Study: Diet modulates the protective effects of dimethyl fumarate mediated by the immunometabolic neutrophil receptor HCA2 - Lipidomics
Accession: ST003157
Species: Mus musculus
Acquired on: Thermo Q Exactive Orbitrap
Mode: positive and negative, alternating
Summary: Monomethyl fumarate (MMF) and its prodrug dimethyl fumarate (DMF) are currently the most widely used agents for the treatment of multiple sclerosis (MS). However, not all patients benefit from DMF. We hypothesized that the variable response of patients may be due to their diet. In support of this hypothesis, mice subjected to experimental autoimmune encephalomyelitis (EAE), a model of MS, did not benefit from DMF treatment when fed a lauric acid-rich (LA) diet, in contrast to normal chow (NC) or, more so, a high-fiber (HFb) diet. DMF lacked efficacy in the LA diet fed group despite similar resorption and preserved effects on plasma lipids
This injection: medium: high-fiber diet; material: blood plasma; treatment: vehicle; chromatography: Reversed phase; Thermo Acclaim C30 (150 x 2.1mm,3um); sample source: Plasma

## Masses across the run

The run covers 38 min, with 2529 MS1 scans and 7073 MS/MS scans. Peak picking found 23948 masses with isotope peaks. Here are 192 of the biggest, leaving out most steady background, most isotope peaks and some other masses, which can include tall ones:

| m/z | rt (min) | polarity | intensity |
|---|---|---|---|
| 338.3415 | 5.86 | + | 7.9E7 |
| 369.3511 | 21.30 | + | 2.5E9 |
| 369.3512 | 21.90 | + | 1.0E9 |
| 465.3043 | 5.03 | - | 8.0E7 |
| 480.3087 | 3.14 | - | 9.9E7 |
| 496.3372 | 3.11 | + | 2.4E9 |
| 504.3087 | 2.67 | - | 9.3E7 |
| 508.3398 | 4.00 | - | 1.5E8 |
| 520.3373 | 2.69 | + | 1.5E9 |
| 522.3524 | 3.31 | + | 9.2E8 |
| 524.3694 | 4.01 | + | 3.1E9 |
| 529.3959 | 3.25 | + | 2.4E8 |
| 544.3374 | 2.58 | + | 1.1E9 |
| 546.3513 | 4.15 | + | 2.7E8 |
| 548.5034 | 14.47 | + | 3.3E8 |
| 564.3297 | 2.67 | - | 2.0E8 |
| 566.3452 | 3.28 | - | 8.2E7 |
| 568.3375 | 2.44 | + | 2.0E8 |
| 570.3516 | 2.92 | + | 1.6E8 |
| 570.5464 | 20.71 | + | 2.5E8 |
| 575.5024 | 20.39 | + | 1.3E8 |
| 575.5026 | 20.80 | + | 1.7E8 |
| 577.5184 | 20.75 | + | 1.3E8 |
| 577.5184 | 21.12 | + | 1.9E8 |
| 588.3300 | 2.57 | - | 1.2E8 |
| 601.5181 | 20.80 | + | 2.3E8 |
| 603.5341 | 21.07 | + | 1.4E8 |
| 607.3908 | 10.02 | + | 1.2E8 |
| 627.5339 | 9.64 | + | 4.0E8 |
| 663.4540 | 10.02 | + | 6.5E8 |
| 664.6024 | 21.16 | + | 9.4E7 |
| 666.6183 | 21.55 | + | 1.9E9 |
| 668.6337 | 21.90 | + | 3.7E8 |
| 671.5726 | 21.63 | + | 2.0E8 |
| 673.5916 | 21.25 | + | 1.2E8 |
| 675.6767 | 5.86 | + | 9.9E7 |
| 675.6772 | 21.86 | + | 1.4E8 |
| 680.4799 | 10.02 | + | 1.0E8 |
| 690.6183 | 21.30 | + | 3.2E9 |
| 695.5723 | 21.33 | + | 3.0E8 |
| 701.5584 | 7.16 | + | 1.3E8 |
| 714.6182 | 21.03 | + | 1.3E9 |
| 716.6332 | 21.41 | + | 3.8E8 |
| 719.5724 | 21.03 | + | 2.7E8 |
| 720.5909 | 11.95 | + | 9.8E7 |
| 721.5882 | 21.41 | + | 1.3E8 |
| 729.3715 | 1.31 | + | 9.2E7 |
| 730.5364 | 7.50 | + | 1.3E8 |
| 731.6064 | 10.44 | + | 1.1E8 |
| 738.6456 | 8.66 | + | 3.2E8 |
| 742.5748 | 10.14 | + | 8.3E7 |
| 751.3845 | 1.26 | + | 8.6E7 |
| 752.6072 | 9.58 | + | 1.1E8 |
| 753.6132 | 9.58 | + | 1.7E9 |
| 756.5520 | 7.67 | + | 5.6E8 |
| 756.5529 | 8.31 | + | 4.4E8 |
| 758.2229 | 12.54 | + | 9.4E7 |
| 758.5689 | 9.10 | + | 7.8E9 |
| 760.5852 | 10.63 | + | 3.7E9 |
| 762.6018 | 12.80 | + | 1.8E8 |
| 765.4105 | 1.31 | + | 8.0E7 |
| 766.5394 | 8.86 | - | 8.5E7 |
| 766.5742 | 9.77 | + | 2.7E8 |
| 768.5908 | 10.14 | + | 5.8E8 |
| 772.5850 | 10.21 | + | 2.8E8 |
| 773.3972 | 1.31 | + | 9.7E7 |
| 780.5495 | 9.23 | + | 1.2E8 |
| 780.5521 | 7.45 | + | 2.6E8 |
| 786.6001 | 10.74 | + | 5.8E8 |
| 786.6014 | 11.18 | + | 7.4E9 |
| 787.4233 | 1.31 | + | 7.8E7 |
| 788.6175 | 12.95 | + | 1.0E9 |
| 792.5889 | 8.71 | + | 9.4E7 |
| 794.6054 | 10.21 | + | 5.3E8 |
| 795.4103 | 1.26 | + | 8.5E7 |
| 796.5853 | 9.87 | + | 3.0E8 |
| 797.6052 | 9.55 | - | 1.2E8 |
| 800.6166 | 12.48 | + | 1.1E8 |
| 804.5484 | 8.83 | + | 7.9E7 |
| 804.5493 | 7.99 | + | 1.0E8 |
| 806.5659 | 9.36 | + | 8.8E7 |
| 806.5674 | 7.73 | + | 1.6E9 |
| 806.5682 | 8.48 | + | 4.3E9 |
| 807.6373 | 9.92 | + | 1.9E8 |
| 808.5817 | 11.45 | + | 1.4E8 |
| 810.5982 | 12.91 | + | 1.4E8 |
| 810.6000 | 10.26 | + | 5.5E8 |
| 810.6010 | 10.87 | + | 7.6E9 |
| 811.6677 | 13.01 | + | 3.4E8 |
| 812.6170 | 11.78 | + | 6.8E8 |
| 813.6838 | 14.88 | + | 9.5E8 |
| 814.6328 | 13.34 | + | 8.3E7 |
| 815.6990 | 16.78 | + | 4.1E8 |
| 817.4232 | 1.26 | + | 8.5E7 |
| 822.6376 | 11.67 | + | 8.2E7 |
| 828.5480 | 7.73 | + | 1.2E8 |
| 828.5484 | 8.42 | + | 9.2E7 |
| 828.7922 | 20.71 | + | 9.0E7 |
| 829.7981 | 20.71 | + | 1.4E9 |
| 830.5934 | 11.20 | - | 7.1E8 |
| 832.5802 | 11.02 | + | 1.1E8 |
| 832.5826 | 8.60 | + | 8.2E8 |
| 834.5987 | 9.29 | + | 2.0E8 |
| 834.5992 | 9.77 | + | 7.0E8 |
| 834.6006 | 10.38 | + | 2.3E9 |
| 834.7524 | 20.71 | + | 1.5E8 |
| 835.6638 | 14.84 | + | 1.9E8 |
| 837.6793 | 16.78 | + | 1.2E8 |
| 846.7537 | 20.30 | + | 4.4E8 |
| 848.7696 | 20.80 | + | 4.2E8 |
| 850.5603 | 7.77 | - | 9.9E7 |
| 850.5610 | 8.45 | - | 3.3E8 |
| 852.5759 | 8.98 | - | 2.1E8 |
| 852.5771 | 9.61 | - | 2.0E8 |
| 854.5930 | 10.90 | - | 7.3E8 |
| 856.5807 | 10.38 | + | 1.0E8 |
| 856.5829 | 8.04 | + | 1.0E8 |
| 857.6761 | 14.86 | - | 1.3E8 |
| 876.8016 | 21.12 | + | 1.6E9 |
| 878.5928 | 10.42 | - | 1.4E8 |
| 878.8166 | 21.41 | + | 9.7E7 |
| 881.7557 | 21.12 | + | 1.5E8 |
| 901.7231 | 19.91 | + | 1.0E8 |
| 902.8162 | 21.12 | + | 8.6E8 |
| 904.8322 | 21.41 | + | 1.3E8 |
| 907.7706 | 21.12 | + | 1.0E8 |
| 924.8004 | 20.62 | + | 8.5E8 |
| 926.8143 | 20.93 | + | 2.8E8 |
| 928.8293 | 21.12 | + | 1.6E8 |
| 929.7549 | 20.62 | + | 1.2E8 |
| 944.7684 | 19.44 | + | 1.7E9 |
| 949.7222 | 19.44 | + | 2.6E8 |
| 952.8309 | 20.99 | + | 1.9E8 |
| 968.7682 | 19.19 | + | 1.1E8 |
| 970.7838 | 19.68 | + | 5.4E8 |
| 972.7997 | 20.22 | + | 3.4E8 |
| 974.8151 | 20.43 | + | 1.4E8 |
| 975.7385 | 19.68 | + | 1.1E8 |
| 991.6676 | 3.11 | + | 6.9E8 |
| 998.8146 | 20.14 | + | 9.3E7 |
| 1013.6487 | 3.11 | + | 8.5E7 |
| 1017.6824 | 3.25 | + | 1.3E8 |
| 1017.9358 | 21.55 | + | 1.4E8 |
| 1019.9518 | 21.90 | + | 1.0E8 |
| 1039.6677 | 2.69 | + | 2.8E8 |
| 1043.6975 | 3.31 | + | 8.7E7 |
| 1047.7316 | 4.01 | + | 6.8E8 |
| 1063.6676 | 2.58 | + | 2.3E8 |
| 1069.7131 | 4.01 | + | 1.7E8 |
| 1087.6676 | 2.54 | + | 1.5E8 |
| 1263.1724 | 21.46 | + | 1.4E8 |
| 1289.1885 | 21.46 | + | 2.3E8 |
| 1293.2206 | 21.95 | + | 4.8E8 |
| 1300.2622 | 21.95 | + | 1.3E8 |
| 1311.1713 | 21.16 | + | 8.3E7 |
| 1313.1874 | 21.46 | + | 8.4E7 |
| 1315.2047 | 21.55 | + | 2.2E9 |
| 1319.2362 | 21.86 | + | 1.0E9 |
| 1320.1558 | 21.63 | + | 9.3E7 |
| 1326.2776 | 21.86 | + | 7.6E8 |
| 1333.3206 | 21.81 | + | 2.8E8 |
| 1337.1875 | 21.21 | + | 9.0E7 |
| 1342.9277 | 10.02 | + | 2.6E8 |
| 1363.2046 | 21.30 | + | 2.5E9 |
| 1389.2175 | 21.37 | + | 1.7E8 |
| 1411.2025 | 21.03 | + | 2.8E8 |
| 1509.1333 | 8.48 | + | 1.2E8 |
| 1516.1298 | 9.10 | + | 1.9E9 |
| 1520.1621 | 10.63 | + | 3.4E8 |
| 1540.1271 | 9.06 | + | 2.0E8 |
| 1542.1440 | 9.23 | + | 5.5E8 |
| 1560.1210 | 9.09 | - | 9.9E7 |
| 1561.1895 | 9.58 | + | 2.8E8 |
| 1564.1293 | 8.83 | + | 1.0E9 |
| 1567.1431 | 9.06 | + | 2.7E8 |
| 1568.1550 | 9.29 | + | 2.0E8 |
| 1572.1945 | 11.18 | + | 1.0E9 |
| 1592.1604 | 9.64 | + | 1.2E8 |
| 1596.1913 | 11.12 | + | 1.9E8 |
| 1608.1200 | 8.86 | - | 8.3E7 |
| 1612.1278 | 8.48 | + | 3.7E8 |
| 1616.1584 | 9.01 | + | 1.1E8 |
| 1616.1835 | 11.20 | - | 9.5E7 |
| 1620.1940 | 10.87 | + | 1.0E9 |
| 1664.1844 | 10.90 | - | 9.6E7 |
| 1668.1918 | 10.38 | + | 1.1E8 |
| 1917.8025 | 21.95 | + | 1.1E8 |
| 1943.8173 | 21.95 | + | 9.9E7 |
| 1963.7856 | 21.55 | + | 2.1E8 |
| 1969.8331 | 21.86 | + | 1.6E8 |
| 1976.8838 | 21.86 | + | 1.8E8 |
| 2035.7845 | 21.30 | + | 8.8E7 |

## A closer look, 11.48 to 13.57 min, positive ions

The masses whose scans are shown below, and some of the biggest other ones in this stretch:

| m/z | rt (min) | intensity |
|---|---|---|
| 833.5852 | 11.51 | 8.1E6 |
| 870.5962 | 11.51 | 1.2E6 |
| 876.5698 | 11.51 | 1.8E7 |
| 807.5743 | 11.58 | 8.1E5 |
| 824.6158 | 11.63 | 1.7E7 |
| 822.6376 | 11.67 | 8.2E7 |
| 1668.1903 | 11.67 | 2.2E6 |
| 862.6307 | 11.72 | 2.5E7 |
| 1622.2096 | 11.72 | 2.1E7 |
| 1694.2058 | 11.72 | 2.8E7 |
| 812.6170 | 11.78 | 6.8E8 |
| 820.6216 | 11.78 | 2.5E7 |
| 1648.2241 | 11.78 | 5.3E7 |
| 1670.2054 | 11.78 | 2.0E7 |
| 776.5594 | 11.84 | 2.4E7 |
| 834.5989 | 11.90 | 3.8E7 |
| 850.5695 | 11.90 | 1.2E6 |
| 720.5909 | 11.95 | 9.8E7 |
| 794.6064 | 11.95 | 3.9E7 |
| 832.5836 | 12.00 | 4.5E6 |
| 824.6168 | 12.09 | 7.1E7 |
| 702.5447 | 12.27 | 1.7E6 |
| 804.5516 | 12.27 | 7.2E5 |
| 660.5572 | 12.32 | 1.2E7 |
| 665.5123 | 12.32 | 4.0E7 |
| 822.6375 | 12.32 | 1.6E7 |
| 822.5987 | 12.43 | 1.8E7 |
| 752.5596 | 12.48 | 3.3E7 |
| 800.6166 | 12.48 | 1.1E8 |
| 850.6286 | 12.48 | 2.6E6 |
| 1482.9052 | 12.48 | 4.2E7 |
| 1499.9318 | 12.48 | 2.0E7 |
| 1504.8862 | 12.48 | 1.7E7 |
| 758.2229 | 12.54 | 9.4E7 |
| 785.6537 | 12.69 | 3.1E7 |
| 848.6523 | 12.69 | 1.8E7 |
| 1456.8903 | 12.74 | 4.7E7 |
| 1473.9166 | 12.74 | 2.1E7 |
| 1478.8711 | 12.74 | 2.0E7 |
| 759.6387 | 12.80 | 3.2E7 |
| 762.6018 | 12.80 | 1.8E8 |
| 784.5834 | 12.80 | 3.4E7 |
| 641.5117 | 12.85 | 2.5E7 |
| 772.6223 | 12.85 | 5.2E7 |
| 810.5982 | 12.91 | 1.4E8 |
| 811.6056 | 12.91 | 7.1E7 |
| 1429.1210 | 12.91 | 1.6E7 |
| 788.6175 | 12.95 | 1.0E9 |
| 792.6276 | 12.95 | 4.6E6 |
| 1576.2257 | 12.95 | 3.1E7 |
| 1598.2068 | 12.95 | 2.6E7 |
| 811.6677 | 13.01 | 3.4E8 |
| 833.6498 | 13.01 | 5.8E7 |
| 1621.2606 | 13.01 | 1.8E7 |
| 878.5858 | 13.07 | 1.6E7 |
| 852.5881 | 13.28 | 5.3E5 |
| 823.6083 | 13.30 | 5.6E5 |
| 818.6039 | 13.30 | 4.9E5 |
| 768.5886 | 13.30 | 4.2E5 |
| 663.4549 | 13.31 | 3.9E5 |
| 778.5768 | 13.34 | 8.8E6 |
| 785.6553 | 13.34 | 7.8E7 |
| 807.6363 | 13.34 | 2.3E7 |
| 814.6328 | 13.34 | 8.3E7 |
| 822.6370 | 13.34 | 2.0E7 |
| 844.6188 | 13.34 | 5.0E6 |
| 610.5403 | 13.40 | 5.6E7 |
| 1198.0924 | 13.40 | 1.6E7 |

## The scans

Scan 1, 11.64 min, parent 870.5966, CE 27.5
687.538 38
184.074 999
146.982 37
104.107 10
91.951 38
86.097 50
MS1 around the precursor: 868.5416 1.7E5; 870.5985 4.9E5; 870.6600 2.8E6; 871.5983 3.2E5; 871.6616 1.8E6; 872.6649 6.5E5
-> Ion formula C49H86NNaO8P+; adduct and structure open. Likely class: Glycerophospholipids. This ion alone may not settle the call.
Peak assignments: m/z 86.097 C5H12N+

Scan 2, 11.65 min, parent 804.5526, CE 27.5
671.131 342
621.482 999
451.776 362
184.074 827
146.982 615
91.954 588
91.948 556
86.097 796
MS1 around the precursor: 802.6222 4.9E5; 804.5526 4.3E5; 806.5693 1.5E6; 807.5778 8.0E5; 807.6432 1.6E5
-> C46H79NO8P+; most likely C46H80NO9P as [M+H-H2O]+. No structure assigned. Likely class: Glycerophospholipids.
Peak assignments: m/z 86.097 C5H12N+; m/z 184.074 C5H15NO4P+

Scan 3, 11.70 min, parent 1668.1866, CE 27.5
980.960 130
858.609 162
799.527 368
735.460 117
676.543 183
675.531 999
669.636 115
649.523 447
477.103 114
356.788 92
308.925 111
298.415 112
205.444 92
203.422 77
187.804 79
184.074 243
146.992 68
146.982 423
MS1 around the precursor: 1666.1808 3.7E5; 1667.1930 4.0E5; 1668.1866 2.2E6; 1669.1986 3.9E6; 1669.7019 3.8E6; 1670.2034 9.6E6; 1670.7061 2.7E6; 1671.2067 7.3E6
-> Ion formula probably C96H169N2O16P2+. This ion alone may not settle the call. Some main peaks are unassigned, so the spectrum may be mixed.

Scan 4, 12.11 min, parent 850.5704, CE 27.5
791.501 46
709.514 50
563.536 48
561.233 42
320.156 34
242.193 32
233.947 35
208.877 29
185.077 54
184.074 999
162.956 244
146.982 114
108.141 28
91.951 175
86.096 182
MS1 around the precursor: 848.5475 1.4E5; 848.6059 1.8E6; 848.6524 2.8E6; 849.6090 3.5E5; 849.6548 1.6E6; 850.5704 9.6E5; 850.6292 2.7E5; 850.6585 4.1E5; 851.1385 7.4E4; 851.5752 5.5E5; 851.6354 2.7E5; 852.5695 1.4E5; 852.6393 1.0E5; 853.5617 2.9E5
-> [M+K]+ of PC 38:3, C46H86NO8P. This ion alone may not settle the call.
Peak assignments: m/z 86.096 C5H12N+; m/z 162.956 C2H5KO4P+; m/z 791.501 C43H77KO8P+ (C3H9N lost)

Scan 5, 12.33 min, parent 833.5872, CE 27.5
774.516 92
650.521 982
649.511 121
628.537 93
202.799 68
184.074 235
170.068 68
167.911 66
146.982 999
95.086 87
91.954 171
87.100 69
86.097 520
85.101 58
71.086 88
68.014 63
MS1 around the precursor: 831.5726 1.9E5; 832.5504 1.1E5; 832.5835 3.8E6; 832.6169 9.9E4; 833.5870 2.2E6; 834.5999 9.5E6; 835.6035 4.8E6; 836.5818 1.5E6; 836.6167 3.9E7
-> Likely the lipid PC 38:4 (C46H84NO8P, [M+Na]+). What was isolated is the M+1 isotope of that ion.

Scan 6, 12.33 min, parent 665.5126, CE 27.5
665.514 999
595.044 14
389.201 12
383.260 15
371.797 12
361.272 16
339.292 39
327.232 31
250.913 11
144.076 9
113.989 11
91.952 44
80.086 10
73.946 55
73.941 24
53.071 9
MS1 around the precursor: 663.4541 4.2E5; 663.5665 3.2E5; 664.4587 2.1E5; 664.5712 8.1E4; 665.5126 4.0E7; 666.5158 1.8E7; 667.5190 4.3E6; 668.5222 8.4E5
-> Ion formula probably C41H70NaO5+. This ion alone may not settle the call.

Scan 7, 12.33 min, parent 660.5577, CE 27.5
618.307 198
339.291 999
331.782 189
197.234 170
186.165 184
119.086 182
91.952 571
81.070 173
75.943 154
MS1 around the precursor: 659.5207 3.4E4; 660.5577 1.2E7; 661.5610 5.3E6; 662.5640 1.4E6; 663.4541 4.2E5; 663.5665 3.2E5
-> C41H74NO5+; most likely C41H70O5 as [M+NH4]+. No structure assigned. Some main peaks are unassigned, so the spectrum may be mixed.

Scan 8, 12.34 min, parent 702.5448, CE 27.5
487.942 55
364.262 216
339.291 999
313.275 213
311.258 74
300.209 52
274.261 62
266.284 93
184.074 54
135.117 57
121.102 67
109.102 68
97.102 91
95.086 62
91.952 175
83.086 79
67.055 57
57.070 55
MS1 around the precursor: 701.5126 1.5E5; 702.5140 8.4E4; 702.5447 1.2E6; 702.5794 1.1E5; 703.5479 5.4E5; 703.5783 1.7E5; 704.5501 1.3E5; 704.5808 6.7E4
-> C39H77NO7P+; most likely C39H76NO7P as [M+H]+. No structure assigned. Likely class: Glycerophospholipids.
Peak assignments: m/z 57.070 C4H9+; m/z 67.055 C5H7+; m/z 83.086 C6H11+; m/z 95.086 C7H11+; m/z 97.102 C7H13+; m/z 109.102 C8H13+; m/z 121.102 C9H13+; m/z 135.117 C10H15+; m/z 184.074 C5H15NO4P+; m/z 266.284 C18H36N+; m/z 311.258 C19H35O3+; m/z 313.275 C19H37O3+; m/z 339.291 C21H39O3+

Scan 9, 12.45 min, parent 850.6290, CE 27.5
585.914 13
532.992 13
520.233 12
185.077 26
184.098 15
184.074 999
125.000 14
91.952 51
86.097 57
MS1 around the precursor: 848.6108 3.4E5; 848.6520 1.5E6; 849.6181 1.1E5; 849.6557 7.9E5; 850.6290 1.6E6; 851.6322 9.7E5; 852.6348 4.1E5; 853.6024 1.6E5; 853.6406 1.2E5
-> Ion formula C49H89NO8P+; adduct and structure open.
Peak assignments: m/z 86.097 C5H12N+; m/z 184.074 C5H15NO4P+

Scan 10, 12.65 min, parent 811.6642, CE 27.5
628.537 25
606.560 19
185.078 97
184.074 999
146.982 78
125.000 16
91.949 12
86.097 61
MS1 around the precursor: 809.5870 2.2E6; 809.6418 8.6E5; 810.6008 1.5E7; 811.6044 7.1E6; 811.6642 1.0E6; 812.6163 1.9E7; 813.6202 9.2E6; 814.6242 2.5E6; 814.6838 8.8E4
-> Likely the lipid SM 42:3;O2 (C47H91N2O6P, [M+H]+). This scan alone may not settle the call. The spectrum may be mixed.
Peak assignments: m/z 86.097 C5H12N+; m/z 184.074 C5H15NO4P+

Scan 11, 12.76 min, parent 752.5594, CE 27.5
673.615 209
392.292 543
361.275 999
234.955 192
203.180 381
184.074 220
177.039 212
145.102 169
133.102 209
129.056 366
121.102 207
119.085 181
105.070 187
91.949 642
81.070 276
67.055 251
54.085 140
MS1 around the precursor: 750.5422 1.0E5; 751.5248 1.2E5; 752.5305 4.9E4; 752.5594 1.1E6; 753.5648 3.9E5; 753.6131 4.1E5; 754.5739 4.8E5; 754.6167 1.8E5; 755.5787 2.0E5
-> Ion formula C43H79NO7P+; adduct and structure open.
Peak assignments: m/z 67.055 C5H7+; m/z 81.070 C6H9+; m/z 105.070 C8H9+; m/z 119.085 C9H11+; m/z 121.102 C9H13+; m/z 129.056 C6H9O3+; m/z 133.102 C10H13+; m/z 145.102 C11H13+; m/z 184.074 C5H15NO4P+; m/z 203.180 C15H23+; m/z 361.275 C23H37O3+; m/z 392.292 C20H43NO4P+

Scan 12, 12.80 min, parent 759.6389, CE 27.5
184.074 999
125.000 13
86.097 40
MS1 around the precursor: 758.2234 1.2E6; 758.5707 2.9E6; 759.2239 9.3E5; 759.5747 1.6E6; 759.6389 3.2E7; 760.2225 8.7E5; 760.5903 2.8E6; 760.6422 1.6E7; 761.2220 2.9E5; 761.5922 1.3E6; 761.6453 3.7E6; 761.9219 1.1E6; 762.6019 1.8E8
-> [M+H]+ of SM 38:1;O2, C43H87N2O6P.
Peak assignments: m/z 184.074 C5H15NO4P+

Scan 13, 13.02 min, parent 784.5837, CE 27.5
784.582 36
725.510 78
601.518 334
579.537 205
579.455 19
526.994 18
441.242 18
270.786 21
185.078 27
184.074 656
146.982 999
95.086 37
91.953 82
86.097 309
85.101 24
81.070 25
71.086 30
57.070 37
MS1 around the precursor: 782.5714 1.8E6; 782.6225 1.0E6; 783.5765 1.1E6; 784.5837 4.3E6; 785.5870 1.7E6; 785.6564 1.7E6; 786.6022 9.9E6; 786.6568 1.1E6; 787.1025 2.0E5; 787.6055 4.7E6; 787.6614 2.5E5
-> Ion formula probably C42H84NNaO8P+. Likely class: Glycerophospholipids.
Peak assignments: m/z 86.097 C5H12N+; m/z 146.982 C2H5NaO4P+; m/z 725.510 C39H75NaO8P+ (C3H9N lost); m/z 784.582 C42H84NNaO8P+ precursor

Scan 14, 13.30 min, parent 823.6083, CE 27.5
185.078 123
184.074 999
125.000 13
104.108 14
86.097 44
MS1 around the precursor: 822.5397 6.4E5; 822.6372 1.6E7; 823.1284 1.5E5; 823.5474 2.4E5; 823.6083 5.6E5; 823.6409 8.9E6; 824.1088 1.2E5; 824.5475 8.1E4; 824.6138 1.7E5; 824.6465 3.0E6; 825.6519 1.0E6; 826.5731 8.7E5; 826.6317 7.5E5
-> Likely the lipid SM 40:2;O2 (C45H89N2O6P, [M+K]+). This ion alone may not settle the call. The spectrum may be mixed.
Peak assignments: m/z 86.097 C5H12N+

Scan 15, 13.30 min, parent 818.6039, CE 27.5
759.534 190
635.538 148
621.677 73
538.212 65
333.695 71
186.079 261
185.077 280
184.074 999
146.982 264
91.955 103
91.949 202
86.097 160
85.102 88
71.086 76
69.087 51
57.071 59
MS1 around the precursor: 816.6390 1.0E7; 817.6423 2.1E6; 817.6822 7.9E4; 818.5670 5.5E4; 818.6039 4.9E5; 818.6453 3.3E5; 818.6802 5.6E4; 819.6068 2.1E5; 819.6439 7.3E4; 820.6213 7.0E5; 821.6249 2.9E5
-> C48H85NO7P+; most likely C48H84NO7P as [M+H]+. No structure assigned. This scan alone may not settle the call.
Peak assignments: m/z 57.071 C4H9+; m/z 71.086 C5H11+; m/z 85.102 C6H13+; m/z 86.097 C5H12N+; m/z 184.074 C5H15NO4P+; m/z 759.534 C45H76O7P+ (C3H9N lost)

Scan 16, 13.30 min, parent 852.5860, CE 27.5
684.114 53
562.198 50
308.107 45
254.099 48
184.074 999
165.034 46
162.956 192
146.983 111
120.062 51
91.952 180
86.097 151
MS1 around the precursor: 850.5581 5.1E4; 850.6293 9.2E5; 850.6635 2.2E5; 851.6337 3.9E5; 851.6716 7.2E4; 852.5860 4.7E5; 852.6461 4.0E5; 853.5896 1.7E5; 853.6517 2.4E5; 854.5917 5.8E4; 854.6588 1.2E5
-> Likely the lipid PC 38:2 (C46H88NO8P, [M+K]+). This ion alone may not settle the call.
Peak assignments: m/z 86.097 C5H12N+; m/z 162.956 C2H5KO4P+

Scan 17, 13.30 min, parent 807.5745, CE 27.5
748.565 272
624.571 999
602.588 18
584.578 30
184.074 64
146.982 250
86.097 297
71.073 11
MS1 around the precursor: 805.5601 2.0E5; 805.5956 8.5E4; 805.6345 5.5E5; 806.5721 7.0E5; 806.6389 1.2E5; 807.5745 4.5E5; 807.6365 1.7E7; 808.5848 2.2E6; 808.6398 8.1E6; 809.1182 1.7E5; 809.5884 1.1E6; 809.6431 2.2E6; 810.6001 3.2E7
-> Likely the lipid PC 38:6 (C46H80NO8P, [M+H]+). What was isolated is the M+1 isotope of that ion. The spectrum may be mixed.

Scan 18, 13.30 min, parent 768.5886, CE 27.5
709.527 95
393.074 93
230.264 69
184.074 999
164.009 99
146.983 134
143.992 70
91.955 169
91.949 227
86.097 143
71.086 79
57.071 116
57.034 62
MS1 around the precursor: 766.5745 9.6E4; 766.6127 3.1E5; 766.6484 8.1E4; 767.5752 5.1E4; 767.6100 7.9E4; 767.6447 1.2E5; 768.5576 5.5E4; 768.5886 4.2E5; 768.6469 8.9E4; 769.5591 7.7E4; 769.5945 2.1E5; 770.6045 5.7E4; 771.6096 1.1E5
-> Ion formula probably C44H83NO7P+.
Peak assignments: m/z 57.034 C3H5O+; m/z 57.071 C4H9+; m/z 71.086 C5H11+; m/z 86.097 C5H12N+; m/z 184.074 C5H15NO4P+

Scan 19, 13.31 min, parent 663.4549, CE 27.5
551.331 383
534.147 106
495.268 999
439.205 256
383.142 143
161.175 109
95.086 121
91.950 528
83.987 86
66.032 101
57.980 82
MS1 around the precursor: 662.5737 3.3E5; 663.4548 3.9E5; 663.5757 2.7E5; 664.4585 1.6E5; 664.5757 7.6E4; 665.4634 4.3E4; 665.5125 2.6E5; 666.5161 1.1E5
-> Likely Tris(2,4-di-tert-butylphenyl)phosphate, CC(C)(C)c1ccc(OP(=O)(Oc2ccc(C(C)(C)C)cc2C(C)(C)C)Oc2ccc(C(C)(C)C)cc2C(C)(C)C)c(C(C)(C)C)c1 or a close isomer (C42H63O4P, [M+H]+).
Ranked candidates for C42H63O4P [M+H]+: Tris(2,4-di-tert-butylphenyl)phosphate, CC(C)(C)c1ccc(OP(=O)(Oc2ccc(C(C)(C)C)cc2C(C)(C)C)Oc2ccc(C(C)(C)C)cc2C(C)(C)C)c(C(C)(C)C)c1 (0.37); tris(3,5-ditert-butylphenyl) phosphate, CC(C)(C)c1cc(OP(=O)(Oc2cc(C(C)(C)C)cc(C(C)(C)C)c2)Oc2cc(C(C)(C)C)cc(C(C)(C)C)c2)cc(C(C)(C)C)c1 (0.04); not listed (0.59)
Peak assignments: m/z 95.086 C7H11+; m/z 383.142 C22H24O4P+; m/z 439.205 C26H32O4P+; m/z 495.268 C30H40O4P+ (C12H24 lost); m/z 551.331 C34H48O4P+ (C8H16 lost)

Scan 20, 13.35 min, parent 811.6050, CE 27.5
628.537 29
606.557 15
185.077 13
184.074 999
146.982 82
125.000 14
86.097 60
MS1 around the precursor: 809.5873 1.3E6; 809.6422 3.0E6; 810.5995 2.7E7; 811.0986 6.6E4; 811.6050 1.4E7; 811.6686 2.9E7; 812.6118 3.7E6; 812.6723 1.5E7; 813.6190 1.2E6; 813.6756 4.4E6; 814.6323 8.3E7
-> Ion formula probably C44H86NNaO8P+. What was isolated is the M+1 isotope of that ion. The spectrum may be mixed.

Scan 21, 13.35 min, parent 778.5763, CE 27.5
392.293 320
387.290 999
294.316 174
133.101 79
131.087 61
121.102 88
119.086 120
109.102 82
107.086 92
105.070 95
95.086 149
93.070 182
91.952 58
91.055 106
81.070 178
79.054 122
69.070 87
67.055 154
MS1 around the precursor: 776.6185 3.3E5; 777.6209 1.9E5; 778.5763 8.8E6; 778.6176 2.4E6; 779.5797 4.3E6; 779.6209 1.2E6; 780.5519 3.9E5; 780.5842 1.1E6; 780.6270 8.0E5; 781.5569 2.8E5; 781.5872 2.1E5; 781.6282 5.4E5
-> C45H81NO7P+; most likely C45H80NO7P as [M+H]+. No structure assigned. Likely class: Glycerophospholipids.
Peak assignments: m/z 67.055 C5H7+; m/z 69.070 C5H9+; m/z 79.054 C6H7+; m/z 81.070 C6H9+; m/z 91.055 C7H7+; m/z 93.070 C7H9+; m/z 95.086 C7H11+; m/z 105.070 C8H9+; m/z 107.086 C8H11+; m/z 109.102 C8H13+; m/z 119.086 C9H11+; m/z 121.102 C9H13+; m/z 131.087 C10H11+; m/z 133.101 C10H13+; m/z 294.316 C20H40N+; m/z 387.290 C25H39O3+

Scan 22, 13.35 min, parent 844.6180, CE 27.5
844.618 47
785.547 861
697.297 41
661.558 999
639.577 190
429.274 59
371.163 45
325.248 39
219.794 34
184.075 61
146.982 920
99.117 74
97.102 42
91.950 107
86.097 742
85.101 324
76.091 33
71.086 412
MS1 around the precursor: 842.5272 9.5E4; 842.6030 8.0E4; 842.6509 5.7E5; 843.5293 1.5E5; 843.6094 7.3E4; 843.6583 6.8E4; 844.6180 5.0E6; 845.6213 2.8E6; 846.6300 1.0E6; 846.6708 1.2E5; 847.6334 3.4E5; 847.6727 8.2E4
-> C48H88NNaO7P+; most likely C48H88NO7P as [M+Na]+. No structure assigned.
Peak assignments: m/z 71.086 C5H11+; m/z 85.101 C6H13+; m/z 86.097 C5H12N+; m/z 97.102 C7H13+; m/z 99.117 C7H15+; m/z 146.982 C2H5NaO4P+; m/z 639.577 C43H75O3+; m/z 785.547 C45H79NaO7P+ (C3H9N lost); m/z 844.618 C48H88NNaO7P+ precursor

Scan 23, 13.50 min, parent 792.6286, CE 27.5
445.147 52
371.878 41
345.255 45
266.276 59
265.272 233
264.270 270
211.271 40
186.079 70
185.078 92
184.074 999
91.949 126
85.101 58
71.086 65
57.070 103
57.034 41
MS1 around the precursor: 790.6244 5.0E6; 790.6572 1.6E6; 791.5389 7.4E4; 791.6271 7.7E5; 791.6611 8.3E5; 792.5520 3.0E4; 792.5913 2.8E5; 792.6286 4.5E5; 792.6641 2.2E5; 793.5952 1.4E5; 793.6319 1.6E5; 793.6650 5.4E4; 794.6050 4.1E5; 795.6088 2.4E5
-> By mass alone: 85.101 C6H13+, 71.086 C5H11+, 57.070 C4H9+. No confident formula. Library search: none. The spectrum may be mixed.

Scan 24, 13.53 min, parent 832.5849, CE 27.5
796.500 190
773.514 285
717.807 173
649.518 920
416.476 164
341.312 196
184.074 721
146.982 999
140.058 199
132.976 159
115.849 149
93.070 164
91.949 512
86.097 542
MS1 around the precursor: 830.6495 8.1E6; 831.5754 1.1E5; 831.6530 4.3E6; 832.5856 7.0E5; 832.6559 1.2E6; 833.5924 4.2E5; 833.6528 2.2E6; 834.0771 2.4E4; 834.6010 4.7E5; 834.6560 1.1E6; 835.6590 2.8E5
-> Ion formula C48H83NO8P+; adduct and structure open. Likely class: Glycerophospholipids. This scan alone may not settle the call. The spectrum may be mixed.
Peak assignments: m/z 86.097 C5H12N+; m/z 93.070 C7H9+; m/z 184.074 C5H15NO4P+; m/z 773.514 C45H74O8P+ (C3H9N lost)

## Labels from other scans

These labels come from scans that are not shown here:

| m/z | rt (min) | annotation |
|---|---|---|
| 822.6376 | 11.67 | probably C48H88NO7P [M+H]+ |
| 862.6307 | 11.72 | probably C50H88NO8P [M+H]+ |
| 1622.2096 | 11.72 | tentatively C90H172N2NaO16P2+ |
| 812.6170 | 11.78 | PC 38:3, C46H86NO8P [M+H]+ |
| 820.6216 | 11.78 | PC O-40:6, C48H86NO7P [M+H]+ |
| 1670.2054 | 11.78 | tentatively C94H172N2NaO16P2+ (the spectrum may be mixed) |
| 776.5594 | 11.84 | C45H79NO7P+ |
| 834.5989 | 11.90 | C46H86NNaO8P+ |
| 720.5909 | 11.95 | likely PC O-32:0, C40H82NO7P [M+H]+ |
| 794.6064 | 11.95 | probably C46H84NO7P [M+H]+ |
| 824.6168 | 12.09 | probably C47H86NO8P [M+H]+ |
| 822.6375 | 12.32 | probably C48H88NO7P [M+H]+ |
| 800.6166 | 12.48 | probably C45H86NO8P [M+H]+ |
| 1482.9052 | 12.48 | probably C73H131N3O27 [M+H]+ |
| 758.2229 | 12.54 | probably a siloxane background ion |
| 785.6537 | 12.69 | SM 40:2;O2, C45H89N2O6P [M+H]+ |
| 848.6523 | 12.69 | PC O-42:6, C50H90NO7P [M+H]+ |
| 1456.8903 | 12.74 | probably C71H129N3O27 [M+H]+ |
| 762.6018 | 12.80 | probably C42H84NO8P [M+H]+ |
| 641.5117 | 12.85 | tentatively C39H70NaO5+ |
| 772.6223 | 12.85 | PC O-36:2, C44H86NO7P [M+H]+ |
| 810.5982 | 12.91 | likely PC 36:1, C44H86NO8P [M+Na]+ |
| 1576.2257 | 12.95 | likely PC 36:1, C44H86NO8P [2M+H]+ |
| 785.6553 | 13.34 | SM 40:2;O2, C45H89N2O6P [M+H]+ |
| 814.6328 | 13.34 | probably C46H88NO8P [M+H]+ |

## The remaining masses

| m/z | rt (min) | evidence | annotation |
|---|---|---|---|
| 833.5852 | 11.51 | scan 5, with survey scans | probably an isotope peak of 832.5820 |
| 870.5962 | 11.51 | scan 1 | probably C49H86NNaO8P+ |
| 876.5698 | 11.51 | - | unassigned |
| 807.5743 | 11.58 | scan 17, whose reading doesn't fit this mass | unassigned |
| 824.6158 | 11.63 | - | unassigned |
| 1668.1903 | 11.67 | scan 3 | tentatively C96H169N2O16P2+ (the spectrum may be mixed) |
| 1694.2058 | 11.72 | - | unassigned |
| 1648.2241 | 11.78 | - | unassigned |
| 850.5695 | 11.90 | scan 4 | likely PC 38:3, C46H86NO8P [M+K]+ |
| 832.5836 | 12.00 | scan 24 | probably C48H83NO8P+ (the spectrum may be mixed) |
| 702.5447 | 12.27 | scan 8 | probably C39H76NO7P [M+H]+ |
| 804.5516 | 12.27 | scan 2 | probably C46H80NO9P [M+H-H2O]+ |
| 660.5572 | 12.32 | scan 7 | probably C41H70O5 [M+NH4]+ (the spectrum may be mixed) |
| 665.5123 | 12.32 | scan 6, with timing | probably [M+Na]+ of the molecule that gives 660.5572 (C41H70O5) |
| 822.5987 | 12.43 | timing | probably [M+Na]+ of the molecule that gives 800.6166 (C45H86NO8P) |
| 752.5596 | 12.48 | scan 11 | C43H79NO7P+ |
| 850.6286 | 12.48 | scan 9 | C49H89NO8P+ |
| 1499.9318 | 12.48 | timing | probably [M+NH4]+ of the molecule that gives 1482.9052 (C73H131N3O27) |
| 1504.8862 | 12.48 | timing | probably [M+Na]+ of the molecule that gives 1482.9052 (C73H131N3O27) |
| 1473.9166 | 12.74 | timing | probably [M+NH4]+ of the molecule that gives 1456.8903 (C71H129N3O27) |
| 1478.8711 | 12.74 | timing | probably [M+Na]+ of the molecule that gives 1456.8903 (C71H129N3O27) |
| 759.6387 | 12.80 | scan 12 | SM 38:1;O2, C43H87N2O6P [M+H]+ |
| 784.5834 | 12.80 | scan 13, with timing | probably [M+Na]+ of the molecule that gives 762.6018 (C42H84NO8P) |
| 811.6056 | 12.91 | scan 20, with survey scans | probably an isotope peak of 810.5982 |
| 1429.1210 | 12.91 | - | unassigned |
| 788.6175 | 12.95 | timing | probably [M+H]+ of the molecule that gives 810.5982 (likely PC 36:1) |
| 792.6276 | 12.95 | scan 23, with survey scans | probably an isotope peak of 788.6175 |
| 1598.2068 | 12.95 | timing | probably [2M+Na]+ of the molecule that gives 810.5982 (likely PC 36:1) |
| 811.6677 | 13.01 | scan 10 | likely SM 42:3;O2, C47H91N2O6P [M+H]+ (the spectrum may be mixed) |
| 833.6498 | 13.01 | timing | probably [M+Na]+ of the molecule that gives 811.6677 (likely SM 42:3;O2) |
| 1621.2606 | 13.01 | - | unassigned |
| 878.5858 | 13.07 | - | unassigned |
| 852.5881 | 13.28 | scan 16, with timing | probably [M+K]+ of the molecule that gives 814.6328 (C46H88NO8P) |
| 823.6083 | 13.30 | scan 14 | likely SM 40:2;O2, C45H89N2O6P [M+K]+ (the spectrum may be mixed) |
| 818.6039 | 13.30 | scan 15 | probably C48H84NO7P [M+H]+ |
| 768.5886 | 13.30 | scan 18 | tentatively C44H83NO7P+ |
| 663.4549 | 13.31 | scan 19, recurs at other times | likely Tris(2,4-di-tert-butylphenyl)phosphate or an isomer, C42H63O4P [M+H]+, usually a lab contaminant (perhaps background, or a peak's tail) |
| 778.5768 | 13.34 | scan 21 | probably C45H80NO7P [M+H]+ |
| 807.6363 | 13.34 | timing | probably [M+Na]+ of the molecule that gives 785.6553 (SM 40:2;O2) |
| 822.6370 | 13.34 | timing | probably [M+H]+ of the molecule that gives 844.6188 (C48H88NO7P) |
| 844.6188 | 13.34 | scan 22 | probably C48H88NO7P [M+Na]+ |
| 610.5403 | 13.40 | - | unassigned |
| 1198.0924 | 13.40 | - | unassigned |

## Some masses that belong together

- At 12.32 min, 2 masses probably come from one molecule, C41H70O5: 660.5572 [M+NH4]+ and 665.5123 [M+Na]+.
- At 12.48 min, 2 masses probably come from one molecule, C45H86NO8P: 800.6166 [M+H]+ and 822.5987 [M+Na]+.
- At 12.48 min, 3 masses probably come from one molecule, C73H131N3O27: 1482.9052 [M+H]+, 1504.8862 [M+Na]+ and 1499.9318 [M+NH4]+.
- At 12.74 min, 3 masses probably come from one molecule, C71H129N3O27: 1456.8903 [M+H]+, 1478.8711 [M+Na]+ and 1473.9166 [M+NH4]+.
- At 12.80 min, 2 masses probably come from one molecule, C42H84NO8P: 762.6018 [M+H]+ and 784.5834 [M+Na]+.
- At 12.91 min, 3 masses probably come from one molecule, likely PC 36:1 (C44H86NO8P): 810.5982 [M+Na]+, 788.6175 [M+H]+ and 1598.2068 [2M+Na]+.
- At 13.01 min, 2 masses probably come from one molecule, likely SM 42:3;O2 (C47H91N2O6P): 811.6677 [M+H]+ and 833.6498 [M+Na]+.
- At 13.34 min, 2 masses probably come from one molecule, SM 40:2;O2 (C45H89N2O6P): 785.6553 [M+H]+ and 807.6363 [M+Na]+.
- At 13.34 min, 2 masses probably come from one molecule, C48H88NO7P: 844.6188 [M+Na]+ and 822.6370 [M+H]+.
- At 13.34 min, 2 masses probably come from one molecule, C46H88NO8P: 814.6328 [M+H]+ and 852.5881 [M+K]+.